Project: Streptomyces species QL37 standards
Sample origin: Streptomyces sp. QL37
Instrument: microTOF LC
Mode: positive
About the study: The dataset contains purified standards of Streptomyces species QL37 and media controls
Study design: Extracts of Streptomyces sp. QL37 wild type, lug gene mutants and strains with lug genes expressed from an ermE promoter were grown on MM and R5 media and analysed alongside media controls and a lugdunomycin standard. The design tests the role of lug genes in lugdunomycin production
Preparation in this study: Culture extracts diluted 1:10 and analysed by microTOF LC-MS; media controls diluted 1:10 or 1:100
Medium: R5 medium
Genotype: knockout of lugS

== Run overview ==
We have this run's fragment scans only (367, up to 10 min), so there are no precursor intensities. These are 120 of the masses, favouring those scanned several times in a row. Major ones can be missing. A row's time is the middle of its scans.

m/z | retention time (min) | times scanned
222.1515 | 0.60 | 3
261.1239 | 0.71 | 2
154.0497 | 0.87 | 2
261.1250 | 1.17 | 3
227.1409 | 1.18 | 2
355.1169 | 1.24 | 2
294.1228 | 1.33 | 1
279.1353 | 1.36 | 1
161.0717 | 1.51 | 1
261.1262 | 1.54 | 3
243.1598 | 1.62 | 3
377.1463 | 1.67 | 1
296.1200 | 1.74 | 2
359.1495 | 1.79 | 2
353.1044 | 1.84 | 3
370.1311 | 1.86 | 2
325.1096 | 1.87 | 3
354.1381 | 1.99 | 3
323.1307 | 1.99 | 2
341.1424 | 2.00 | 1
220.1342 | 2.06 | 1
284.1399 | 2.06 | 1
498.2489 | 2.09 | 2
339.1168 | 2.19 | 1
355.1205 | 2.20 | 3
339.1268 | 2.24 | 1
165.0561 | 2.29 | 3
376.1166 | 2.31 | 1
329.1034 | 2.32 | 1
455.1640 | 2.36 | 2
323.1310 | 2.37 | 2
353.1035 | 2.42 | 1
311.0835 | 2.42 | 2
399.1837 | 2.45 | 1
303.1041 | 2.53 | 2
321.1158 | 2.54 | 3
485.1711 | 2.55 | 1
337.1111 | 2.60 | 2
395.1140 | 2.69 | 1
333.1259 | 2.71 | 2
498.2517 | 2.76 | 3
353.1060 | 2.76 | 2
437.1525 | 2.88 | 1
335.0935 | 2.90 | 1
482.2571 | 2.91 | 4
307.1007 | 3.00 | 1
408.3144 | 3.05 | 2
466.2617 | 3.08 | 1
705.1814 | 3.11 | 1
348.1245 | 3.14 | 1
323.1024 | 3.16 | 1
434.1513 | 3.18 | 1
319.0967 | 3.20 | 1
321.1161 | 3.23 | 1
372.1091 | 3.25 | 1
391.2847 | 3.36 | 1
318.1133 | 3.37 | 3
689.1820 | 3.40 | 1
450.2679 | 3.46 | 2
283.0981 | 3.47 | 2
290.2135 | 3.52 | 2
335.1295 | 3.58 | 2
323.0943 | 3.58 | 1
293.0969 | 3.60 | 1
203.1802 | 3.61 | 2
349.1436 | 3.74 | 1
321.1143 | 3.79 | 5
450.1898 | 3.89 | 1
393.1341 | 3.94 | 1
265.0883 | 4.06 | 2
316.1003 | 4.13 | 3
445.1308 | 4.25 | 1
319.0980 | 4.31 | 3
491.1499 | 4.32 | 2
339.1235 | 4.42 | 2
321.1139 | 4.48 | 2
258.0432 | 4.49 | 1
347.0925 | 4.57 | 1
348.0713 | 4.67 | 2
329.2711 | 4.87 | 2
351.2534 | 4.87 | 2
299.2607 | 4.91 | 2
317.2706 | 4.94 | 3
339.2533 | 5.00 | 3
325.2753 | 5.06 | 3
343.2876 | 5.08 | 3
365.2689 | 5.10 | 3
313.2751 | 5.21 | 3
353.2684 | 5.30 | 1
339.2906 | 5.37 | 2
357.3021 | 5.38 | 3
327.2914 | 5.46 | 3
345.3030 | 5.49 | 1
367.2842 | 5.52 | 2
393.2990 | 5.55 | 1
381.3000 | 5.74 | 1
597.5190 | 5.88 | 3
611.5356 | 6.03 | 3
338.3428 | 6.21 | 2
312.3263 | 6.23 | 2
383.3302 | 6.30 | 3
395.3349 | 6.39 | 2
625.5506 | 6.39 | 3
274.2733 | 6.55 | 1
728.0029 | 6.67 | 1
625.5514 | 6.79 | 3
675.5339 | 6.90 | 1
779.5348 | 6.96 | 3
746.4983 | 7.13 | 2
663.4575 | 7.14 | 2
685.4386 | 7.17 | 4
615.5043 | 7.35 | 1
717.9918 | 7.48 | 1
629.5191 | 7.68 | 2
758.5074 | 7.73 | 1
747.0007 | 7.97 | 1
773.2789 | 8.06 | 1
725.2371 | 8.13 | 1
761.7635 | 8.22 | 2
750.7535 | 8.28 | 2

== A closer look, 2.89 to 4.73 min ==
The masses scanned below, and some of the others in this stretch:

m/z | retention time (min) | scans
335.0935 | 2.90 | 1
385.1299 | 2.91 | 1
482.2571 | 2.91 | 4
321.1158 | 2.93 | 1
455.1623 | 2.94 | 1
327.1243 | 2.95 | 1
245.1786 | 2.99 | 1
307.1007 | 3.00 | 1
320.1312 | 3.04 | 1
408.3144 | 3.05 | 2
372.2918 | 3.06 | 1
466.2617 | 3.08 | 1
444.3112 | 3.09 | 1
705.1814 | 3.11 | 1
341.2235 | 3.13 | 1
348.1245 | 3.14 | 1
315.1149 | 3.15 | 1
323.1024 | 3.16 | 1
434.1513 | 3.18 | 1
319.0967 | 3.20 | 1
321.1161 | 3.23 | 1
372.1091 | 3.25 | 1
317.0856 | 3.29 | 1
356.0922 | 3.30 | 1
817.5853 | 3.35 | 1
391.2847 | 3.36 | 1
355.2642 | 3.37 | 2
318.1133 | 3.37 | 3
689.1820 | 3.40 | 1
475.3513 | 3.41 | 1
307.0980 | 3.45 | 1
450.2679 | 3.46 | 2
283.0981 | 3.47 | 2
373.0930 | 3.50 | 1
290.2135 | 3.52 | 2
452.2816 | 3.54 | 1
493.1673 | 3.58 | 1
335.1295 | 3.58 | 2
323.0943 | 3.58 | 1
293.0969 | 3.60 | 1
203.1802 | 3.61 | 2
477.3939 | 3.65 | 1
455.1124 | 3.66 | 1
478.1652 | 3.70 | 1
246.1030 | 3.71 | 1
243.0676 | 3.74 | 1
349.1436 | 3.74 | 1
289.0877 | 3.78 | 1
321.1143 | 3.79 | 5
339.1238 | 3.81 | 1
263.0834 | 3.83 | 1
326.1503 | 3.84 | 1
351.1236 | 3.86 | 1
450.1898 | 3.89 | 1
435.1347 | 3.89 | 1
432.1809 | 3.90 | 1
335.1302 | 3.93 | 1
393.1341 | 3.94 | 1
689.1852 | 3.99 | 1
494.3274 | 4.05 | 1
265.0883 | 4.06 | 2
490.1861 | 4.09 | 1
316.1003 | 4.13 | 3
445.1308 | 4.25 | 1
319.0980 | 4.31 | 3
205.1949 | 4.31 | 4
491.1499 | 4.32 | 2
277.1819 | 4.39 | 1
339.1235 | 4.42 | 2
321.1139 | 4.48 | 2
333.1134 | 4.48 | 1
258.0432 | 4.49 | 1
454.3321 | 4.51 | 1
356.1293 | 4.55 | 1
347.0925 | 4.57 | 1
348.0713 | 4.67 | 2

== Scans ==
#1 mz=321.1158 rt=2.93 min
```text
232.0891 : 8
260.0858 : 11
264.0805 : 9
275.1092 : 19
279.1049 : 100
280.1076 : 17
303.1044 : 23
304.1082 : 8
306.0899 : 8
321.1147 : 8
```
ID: Probably not a sample metabolite as such: iron adduct ion, FeC16H25O3+.

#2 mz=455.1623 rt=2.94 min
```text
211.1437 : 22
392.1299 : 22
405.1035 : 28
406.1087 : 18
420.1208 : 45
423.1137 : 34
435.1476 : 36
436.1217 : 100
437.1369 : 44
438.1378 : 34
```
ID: Neutral losses: H2O + NH3 to 420.1208.

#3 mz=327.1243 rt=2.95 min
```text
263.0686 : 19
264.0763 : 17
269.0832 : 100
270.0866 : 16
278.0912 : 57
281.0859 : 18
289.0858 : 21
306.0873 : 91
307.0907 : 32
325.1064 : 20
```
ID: Ranked ion formulas (unconfirmed): C11H23N2O7S+, score 0.12.

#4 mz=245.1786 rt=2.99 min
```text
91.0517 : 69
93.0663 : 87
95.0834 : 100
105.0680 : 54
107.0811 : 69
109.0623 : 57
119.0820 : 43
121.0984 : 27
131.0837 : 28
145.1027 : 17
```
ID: Composition C13H25O4+; not identified further. This ion alone may not settle the call. Some main peaks are unassigned, so the spectrum may be mixed.

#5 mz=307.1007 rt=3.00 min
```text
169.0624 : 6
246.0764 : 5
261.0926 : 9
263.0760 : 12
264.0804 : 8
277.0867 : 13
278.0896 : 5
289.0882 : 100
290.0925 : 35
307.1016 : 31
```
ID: C19H15O4+; most likely C19H14O4 as [M+H]+. No structure assigned.
Peaks:
- 289.0882 = C19H13O3+ (loss of H2O)
- 277.0867 = C18H13O3+ (loss of CH2O)
- 261.0926 = C18H13O2+ (loss of CH2O2)

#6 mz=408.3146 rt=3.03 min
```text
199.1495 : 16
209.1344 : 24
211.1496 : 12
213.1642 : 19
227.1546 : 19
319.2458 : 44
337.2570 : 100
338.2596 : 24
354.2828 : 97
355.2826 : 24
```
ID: [M+H]+ of C24H41NO4; a weak lead is CC(CCC(N)=O)C1CCC2C3C(O)CC4CC(O)CCC4(C)C3CC(O)C12C or something close to it.
Peaks:
- 355.2826 = C21H39O4+ (loss of C3H3N)
- 354.2828 = C24H36NO+ (loss of 3 H2O)
- 213.1642 = C16H21+
- 211.1496 = C16H19+
- 209.1344 = C16H17+
- 199.1495 = C15H19+
Structure candidates for C24H41NO4 [M+H]+, most likely first:
- CC(CCC(N)=O)C1CCC2C3C(O)CC4CC(O)CCC4(C)C3CC(O)C12C, p=0.41
- CC(CCC(=O)O)C1CCC2C3C(O)CC4CC(N)CCC4(C)C3CC(O)C12C, p=0.07
- something else, p=0.52

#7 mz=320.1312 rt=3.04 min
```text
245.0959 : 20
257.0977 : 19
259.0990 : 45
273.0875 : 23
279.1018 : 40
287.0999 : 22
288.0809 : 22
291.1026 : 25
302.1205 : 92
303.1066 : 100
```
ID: Neutral losses: H2O to 302.1205, C2H5NO2 to 245.0959.

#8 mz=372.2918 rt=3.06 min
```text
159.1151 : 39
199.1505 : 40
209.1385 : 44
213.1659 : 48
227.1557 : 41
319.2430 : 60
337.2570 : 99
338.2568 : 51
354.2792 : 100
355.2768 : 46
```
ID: Elutes with scan 6, and the two masses fit one molecule, C24H41NO4, as [M+H]+ there and [M+H-2H2O]+ here. That would make the ion C24H38NO2+.
Peaks:
- 354.2792 = C24H36NO+ (loss of H2O)
- 319.2430 = C24H31+ (loss of 2 H2O + NH3)
- 213.1659 = C16H21+
- 159.1151 = C12H15+

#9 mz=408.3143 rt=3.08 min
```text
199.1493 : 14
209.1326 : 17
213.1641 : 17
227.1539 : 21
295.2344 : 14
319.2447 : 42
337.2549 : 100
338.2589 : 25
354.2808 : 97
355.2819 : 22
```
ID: C24H42NO4+; most likely C24H41NO4 as [M+H]+. No structure assigned.
Peaks:
- 354.2808 = C24H36NO+ (loss of 3 H2O)
- 337.2549 = C24H33O+
- 319.2447 = C24H31+
- 213.1641 = C16H21+
- 209.1326 = C16H17+
- 199.1493 = C15H19+
Structure candidates for C24H41NO4 [M+H]+, most likely first:
- CC(CCC(N)=O)C1CCC2C3C(O)CC4CC(O)CCC4(C)C3CC(O)C12C, p=0.45
- CC(CCC(=O)O)C1CCC2C3C(O)CC4CC(N)CCC4(C)C3CC(O)C12C, p=0.05
- something else, p=0.50

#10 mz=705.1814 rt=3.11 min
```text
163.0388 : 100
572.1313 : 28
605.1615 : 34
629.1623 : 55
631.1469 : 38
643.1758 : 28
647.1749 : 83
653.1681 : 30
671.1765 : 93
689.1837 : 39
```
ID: Ranked ion formulas (unconfirmed): C36H33O15+, score 0.55; C34H34NaO15+, score 0.30. The first would be C36H32O15 as [M+H]+. Assuming C36H33O15+: assigned ions: 647.1749 C34H31O13+, 643.1758 C35H31O12+, 631.1469 C33H27O13+, 629.1623 C34H29O12+, 605.1615 C32H29O12+, 163.0388 C9H7O3+.

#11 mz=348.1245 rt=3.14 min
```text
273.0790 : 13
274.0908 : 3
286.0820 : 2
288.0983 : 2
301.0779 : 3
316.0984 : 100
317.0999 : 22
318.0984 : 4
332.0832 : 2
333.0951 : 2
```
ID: Neutral losses: CH4O to 316.0984.

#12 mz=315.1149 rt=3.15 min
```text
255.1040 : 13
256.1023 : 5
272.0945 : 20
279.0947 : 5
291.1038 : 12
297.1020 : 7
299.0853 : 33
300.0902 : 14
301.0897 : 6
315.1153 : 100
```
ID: Neutral losses: H2O to 297.1020, 2 H2O to 279.0947. Ranked ion formulas (unconfirmed): C17H16FN2O3+, score 0.71. The first would be C17H15FN2O3 as [M+H]+. Assuming C17H16FN2O3+: fragment formulas: 299.0853 C16H12FN2O3+, 297.1020 C17H14FN2O2+, 279.0947 C17H12FN2O+, 255.1040 C16H15O3+.

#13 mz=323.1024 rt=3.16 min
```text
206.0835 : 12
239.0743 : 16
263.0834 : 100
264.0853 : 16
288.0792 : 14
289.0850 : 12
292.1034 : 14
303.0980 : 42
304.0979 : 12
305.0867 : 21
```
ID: Probably not a sample metabolite as such: iron adduct ion, FeC12H27O4S+.

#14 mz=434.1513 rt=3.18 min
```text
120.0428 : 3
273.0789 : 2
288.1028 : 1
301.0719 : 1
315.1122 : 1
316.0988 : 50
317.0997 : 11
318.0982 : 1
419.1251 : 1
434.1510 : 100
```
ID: Ranked ion formulas (unconfirmed): C27H20N3O3+, score 0.52. The first would be C27H19N3O3 as [M+H]+. Assuming C27H20N3O3+: assigned ions: 316.0988 C20H14NO3+, 120.0428 C7H6NO+.

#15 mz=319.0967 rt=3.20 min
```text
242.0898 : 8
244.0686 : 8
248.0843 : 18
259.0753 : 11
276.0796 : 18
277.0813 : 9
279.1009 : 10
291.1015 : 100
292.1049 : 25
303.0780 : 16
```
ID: Neutral losses: CO to 291.1015, C2H4O2 to 259.0753.

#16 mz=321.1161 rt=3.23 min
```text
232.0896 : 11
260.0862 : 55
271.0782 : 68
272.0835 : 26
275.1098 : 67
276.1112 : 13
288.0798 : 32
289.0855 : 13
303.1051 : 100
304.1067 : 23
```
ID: C20H17O4+; most likely C20H16O4 as [M+H]+. No structure assigned.
Peaks:
- 275.1098 = C19H15O2+ (loss of CH2O2)
- 271.0782 = C19H11O2+

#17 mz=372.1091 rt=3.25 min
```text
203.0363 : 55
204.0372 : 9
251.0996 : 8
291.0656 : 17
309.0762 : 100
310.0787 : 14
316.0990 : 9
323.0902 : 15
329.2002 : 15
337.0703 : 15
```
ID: Tentative composition C19H18NO7+.
Peaks:
- 337.0703 = C19H13O6+ (loss of H2O + NH3)
- 309.0762 = C18H13O5+ (loss of CH5NO2)
- 291.0656 = C18H11O4+

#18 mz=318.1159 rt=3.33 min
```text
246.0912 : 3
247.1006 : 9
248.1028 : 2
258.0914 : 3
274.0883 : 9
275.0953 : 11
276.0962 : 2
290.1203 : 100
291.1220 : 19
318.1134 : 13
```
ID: Composition C20H16NO3+; not identified further. This scan alone may not settle the call.
Peaks:
- 318.1134 = C20H16NO3+ (precursor)
- 290.1203 = C19H16NO2+ (loss of CO)
- 274.0883 = C18H12NO2+ (loss of C2H4O)

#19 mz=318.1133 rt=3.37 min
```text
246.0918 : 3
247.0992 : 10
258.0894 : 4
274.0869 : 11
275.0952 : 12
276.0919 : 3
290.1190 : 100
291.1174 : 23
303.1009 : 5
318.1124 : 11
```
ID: C20H16NO3+; most likely C20H15NO3 as [M+H]+. No structure assigned. This scan alone may not settle the call.
Peaks:
- 318.1124 = C20H16NO3+ (precursor)
- 290.1190 = C19H16NO2+ (loss of CO)
- 274.0869 = C18H12NO2+ (loss of C2H4O)
- 258.0894 = C18H12NO+ (loss of C2H4O2)

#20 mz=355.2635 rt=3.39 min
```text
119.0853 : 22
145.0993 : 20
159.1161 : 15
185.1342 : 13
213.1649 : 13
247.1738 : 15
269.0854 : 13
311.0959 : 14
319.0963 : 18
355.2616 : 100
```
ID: Tentative composition C24H35O2+. May be an in-source fragment.

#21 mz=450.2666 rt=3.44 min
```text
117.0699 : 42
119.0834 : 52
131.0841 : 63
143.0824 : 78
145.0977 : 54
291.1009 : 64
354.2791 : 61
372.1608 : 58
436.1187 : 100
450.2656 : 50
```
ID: No confident match or formula.

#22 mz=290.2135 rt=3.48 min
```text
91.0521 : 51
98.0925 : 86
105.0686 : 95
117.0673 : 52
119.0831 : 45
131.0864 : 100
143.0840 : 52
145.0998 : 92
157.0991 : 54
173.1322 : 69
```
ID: Composition C18H28NO2+; not identified further. Some main peaks are unassigned, so the spectrum may be mixed.

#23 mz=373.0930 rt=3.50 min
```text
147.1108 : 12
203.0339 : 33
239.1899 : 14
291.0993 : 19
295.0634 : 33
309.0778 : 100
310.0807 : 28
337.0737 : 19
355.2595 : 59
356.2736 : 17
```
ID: Tentative composition C19H17O8+.
Peaks:
- 337.0737 = C19H13O6+ (loss of 2 H2O)
- 309.0778 = C18H13O5+ (loss of CH2O2 + H2O)
- 295.0634 = C17H11O5+ (loss of C2H6O3)
- 203.0339 = C11H7O4+

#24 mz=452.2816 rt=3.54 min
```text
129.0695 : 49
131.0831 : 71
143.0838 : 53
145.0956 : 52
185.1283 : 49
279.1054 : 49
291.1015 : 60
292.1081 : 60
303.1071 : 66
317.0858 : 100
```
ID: By mass alone: 145.0956 C6H13N2O2+.

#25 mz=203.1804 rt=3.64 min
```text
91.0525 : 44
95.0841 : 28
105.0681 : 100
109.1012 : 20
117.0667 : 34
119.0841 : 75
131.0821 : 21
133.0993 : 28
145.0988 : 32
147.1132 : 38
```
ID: Composition C15H23+; not identified further.
Peaks:
- 133.0993 = C10H13+ (loss of C5H10)
- 119.0841 = C9H11+ (loss of C6H12)
- 109.1012 = C8H13+ (loss of C7H10)
- 105.0681 = C8H9+ (loss of C7H14)
- 95.0841 = C7H11+
- 91.0525 = C7H7+

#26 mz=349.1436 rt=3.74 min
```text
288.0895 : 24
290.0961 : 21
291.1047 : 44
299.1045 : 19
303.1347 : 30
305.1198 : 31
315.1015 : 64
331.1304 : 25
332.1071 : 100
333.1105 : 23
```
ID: Neutral losses: H2O to 331.1304, CH2O2 to 303.1347. Ranked ion formulas (unconfirmed): C17H22ClN4O2+, score 0.21.

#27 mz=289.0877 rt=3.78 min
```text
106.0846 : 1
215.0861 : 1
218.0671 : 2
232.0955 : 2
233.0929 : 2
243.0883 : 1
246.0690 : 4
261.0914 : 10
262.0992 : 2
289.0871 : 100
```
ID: Neutral losses: CO to 261.0914, C2H2O3 to 215.0861. By mass alone: 106.0846 C4H12NO2+.

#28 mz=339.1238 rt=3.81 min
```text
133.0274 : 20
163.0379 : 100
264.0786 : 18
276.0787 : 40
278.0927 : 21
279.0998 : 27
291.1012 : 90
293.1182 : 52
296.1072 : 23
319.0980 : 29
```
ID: Composition C20H19O5+; not identified further.
Peaks:
- 293.1182 = C19H17O3+ (loss of CH2O2)
- 291.1012 = C19H15O3+ (loss of CH4O2)
- 279.0998 = C18H15O3+ (loss of C2H4O2)
- 163.0379 = C9H7O3+
- 133.0274 = C8H5O2+

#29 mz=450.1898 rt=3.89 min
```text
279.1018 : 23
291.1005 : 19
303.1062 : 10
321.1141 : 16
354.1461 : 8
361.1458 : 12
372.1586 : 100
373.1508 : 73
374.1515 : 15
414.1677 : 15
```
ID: Neutral losses: 2 H2O to 414.1677. Ranked ion formulas (unconfirmed): C21H28N3O8+, score 0.39.

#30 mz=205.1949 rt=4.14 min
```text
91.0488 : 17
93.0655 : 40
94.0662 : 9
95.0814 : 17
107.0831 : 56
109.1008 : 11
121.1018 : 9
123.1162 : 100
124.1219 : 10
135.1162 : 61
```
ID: Composition C15H25+; not identified further.
Peaks:
- 135.1162 = C10H15+ (loss of C5H10)
- 123.1162 = C9H15+ (loss of C6H10)
- 121.1018 = C9H13+ (loss of C6H12)
- 109.1008 = C8H13+ (loss of C7H12)

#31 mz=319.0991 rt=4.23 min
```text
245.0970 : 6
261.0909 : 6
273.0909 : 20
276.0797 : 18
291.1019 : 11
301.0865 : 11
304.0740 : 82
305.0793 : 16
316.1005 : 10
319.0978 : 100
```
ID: Composition C20H15O4+; not identified further.
Peaks:
- 319.0978 = C20H15O4+ (precursor)
- 301.0865 = C20H13O3+ (loss of H2O)
- 291.1019 = C19H15O3+ (loss of CO)
- 273.0909 = C19H13O2+ (loss of CH2O2)
- 261.0909 = C18H13O2+ (loss of C2H2O2)
- 245.0970 = C18H13O+ (loss of C2H2O3)

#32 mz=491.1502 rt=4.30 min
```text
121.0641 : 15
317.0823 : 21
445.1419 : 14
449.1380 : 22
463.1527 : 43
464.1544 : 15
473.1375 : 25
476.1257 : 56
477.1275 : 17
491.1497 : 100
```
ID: C31H23O6+; most likely C31H22O6 as [M+H]+. No structure assigned.
Peaks:
- 491.1497 = C31H23O6+ (precursor)
- 473.1375 = C31H21O5+ (loss of H2O)
- 463.1527 = C30H23O5+ (loss of CO)
- 449.1380 = C29H21O5+ (loss of C2H2O)
- 445.1419 = C30H21O4+ (loss of CH2O2)
- 317.0823 = C20H13O4+
- 121.0641 = C8H9O+

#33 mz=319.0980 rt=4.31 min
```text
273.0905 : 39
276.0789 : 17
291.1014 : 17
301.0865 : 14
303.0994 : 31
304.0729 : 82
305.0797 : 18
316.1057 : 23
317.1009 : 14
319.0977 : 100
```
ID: Composition C20H15O4+; not identified further.
Peaks:
- 319.0977 = C20H15O4+ (precursor)
- 305.0797 = C19H13O4+ (loss of CH2)
- 301.0865 = C20H13O3+ (loss of H2O)
- 291.1014 = C19H15O3+ (loss of CO)
- 273.0905 = C19H13O2+ (loss of CH2O2)

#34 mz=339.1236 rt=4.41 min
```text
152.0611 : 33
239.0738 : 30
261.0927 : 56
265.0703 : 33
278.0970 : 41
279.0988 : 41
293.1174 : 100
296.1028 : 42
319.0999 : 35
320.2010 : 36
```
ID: C20H19O5+; most likely C20H18O5 as [M+H]+. No structure assigned.

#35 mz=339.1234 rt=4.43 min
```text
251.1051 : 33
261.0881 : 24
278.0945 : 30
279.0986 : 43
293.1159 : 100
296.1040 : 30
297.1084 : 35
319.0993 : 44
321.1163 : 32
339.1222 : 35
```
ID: C20H19O5+; most likely C20H18O5 as [M+H]+. No structure assigned.
Peaks:
- 339.1222 = C20H19O5+ (precursor)
- 293.1159 = C19H17O3+ (loss of CH2O2)
- 279.0986 = C18H15O3+ (loss of C2H4O2)
- 261.0881 = C18H13O2+ (loss of C2H6O3)
- 251.1051 = C17H15O2+ (loss of C3H4O3)
Structure candidates for C20H18O5 [M+H]+, most likely first:
- COc1cccc2c1C1Oc3ccc4c(c3C2O1)C(=O)CC(C)(O)C4, p=0.20
- 12-deoxo-12-hydroxy-8-O-methyltetrangomycin, COc1cccc2c1C(=O)c1ccc3c(c1C2O)C(=O)CC(C)(O)C3, p=0.03
- Angucyclinone C, COc1cccc2c1COc1ccc3c(c1C2=O)C(=O)CC(C)(O)C3, p=0.03
- something else, p=0.74

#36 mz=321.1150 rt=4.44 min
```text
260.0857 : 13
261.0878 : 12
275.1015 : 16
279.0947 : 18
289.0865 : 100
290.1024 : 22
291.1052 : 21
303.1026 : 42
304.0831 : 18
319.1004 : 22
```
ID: C20H17O4+; most likely C20H16O4 as [M+H]+. No structure assigned.
Peaks:
- 303.1026 = C20H15O3+ (loss of H2O)
- 289.0865 = C19H13O3+ (loss of CH4O)

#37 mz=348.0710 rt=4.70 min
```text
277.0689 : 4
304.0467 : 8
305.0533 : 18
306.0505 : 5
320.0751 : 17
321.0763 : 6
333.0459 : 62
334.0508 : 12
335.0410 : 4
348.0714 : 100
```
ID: Neutral losses: CO to 320.0751.

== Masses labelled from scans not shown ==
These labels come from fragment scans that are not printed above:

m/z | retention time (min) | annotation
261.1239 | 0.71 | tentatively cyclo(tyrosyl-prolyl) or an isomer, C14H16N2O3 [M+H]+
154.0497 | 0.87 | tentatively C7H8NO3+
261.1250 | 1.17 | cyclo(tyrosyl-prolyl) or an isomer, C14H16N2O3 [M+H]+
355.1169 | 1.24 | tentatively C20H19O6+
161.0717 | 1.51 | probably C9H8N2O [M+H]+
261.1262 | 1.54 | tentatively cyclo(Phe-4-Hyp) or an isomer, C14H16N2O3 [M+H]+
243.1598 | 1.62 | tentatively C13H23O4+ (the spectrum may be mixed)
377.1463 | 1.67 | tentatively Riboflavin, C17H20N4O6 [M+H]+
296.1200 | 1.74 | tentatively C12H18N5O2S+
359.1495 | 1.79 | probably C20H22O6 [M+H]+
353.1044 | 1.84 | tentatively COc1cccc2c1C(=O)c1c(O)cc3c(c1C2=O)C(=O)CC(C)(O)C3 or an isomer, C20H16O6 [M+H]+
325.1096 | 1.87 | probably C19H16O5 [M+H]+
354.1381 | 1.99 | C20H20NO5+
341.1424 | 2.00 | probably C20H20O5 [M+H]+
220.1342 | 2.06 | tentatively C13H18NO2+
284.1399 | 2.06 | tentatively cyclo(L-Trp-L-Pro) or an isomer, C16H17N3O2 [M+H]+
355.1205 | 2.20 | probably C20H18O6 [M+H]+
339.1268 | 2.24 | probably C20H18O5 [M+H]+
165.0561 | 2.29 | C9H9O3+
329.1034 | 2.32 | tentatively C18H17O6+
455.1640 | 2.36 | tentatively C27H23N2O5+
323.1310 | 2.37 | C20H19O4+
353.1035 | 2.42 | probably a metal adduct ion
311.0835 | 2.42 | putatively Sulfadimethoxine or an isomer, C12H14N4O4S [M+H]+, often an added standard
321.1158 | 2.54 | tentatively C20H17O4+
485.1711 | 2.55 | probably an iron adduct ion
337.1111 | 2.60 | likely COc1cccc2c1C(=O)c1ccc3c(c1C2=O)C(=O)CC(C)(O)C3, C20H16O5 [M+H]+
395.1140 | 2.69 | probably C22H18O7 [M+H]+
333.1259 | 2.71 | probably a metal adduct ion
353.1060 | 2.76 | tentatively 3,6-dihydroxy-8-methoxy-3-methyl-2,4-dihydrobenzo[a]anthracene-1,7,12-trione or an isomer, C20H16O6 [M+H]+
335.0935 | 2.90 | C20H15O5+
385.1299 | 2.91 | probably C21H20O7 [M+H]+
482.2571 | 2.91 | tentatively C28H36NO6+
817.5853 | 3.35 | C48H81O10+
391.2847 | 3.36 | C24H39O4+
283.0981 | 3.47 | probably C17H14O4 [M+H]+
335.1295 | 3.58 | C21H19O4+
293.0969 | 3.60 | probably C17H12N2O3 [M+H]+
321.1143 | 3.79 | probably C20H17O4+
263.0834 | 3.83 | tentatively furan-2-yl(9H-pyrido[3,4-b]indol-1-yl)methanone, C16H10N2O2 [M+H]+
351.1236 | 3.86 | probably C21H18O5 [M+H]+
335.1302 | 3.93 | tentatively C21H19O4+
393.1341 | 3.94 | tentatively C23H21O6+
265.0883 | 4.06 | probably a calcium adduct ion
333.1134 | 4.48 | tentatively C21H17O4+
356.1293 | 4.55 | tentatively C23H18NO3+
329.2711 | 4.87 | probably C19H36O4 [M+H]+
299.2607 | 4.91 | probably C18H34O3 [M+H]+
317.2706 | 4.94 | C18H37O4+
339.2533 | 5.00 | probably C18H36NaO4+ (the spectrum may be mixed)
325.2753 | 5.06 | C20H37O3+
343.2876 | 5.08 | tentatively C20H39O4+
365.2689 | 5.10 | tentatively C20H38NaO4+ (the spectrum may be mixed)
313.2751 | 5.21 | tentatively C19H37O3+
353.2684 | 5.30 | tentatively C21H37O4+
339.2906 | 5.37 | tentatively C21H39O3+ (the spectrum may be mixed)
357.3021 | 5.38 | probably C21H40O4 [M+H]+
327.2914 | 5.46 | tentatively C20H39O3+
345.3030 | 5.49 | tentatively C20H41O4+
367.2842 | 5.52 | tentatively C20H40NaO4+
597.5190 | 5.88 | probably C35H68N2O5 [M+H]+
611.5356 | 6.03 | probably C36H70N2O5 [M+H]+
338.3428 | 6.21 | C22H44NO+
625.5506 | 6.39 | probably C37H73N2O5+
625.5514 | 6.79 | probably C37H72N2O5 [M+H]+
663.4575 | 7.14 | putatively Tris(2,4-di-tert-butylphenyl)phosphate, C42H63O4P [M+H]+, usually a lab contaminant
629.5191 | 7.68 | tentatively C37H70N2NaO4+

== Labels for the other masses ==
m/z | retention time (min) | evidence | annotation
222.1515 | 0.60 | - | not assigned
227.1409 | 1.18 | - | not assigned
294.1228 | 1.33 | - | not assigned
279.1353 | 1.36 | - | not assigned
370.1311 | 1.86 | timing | probably [M+NH4]+ of the molecule that gives 353.1044 (C20H16O6)
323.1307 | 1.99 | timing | probably [M+H-H2O]+ of the molecule that gives 341.1424 (C20H20O5)
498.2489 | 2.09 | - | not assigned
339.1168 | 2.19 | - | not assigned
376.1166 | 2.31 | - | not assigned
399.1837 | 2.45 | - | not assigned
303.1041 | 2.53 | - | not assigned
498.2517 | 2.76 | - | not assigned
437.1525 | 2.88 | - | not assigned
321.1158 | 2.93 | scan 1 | probably an iron adduct ion
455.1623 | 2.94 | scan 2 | not assigned
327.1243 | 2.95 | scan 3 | not assigned
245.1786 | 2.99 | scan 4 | probably C13H25O4+ (the spectrum may be mixed)
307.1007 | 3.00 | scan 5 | probably C19H14O4 [M+H]+
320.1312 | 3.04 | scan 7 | not assigned
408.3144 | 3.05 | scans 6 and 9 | tentatively CC(CCC(N)=O)C1CCC2C3C(O)CC4CC(O)CCC4(C)C3CC(O)C12C or an isomer, C24H41NO4 [M+H]+
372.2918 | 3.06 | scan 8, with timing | probably [M+H-2H2O]+ of the molecule that gives 408.3144 (C24H41NO4)
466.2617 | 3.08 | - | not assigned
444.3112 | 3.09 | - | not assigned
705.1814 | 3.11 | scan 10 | not assigned
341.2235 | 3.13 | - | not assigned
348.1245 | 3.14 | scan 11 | not assigned
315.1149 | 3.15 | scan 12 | not assigned
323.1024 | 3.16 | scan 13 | probably an iron adduct ion
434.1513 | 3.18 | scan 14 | not assigned
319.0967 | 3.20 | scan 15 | not assigned
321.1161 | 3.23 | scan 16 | probably C20H16O4 [M+H]+
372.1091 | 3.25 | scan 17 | tentatively C19H18NO7+
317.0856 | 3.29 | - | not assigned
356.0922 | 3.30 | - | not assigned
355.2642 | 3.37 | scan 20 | tentatively C24H35O2+
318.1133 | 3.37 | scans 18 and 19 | probably C20H15NO3 [M+H]+
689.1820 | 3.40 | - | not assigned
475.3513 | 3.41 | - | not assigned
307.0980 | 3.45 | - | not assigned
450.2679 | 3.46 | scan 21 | not assigned
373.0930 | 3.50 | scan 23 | tentatively C19H17O8+
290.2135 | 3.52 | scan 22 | probably C18H28NO2+ (the spectrum may be mixed)
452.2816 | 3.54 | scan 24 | not assigned
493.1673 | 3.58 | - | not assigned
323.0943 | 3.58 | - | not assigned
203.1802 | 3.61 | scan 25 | C15H23+
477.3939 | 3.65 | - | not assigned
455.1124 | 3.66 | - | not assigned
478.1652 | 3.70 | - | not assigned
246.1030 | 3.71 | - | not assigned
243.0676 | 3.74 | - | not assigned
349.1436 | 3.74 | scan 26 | not assigned
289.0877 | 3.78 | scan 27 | not assigned
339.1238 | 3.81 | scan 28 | C20H19O5+
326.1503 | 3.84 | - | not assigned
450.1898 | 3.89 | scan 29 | not assigned
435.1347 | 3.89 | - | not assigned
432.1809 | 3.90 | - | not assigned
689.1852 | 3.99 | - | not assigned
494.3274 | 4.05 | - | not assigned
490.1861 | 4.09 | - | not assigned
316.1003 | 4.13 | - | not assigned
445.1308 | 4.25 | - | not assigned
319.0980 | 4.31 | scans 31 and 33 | C20H15O4+
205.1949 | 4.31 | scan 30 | C15H25+
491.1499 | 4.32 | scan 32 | probably C31H22O6 [M+H]+
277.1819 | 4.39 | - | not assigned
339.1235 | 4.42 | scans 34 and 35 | probably C20H18O5 [M+H]+
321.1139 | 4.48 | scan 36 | probably C20H16O4 [M+H]+
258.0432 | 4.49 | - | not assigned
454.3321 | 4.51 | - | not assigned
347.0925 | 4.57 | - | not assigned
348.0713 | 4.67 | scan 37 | not assigned
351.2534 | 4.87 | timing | probably [M+Na]+ of the molecule that gives 329.2711 (C19H36O4)
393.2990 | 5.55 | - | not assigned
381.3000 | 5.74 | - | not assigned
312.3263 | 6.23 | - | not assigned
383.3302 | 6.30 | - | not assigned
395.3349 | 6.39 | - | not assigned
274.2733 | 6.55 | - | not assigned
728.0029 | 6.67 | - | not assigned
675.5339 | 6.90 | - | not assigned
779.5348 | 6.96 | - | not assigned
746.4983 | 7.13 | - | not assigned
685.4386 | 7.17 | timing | probably [M+Na]+ of the molecule that gives 663.4575 (putatively Tris(2,4-di-tert-butylphenyl)phosphate), usually a lab contaminant
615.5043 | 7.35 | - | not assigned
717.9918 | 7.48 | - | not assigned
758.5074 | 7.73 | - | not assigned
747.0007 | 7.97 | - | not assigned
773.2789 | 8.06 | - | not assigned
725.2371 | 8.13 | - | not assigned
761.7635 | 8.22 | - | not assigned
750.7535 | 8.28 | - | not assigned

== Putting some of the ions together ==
- At 1.84 min, 2 masses probably come from one molecule, tentatively COc1cccc2c1C(=O)c1c(O)cc3c(c1C2=O)C(=O)CC(C)(O)C3 or an isomer (C20H16O6): 353.1044 [M+H]+ and 370.1311 [M+NH4]+.
- At 2.00 min, 2 masses probably come from one molecule, C20H20O5: 341.1424 [M+H]+ and 323.1307 [M+H-H2O]+.
- At 3.05 min, 2 masses probably come from one molecule, tentatively CC(CCC(N)=O)C1CCC2C3C(O)CC4CC(O)CCC4(C)C3CC(O)C12C or an isomer (C24H41NO4): 408.3144 [M+H]+ and 372.2918 [M+H-2H2O]+.
- At 4.87 min, 2 masses probably come from one molecule, C19H36O4: 329.2711 [M+H]+ and 351.2534 [M+Na]+.
- At 7.14 min, 2 masses probably come from one molecule, putatively Tris(2,4-di-tert-butylphenyl)phosphate (C42H63O4P), usually a lab contaminant: 663.4575 [M+H]+ and 685.4386 [M+Na]+.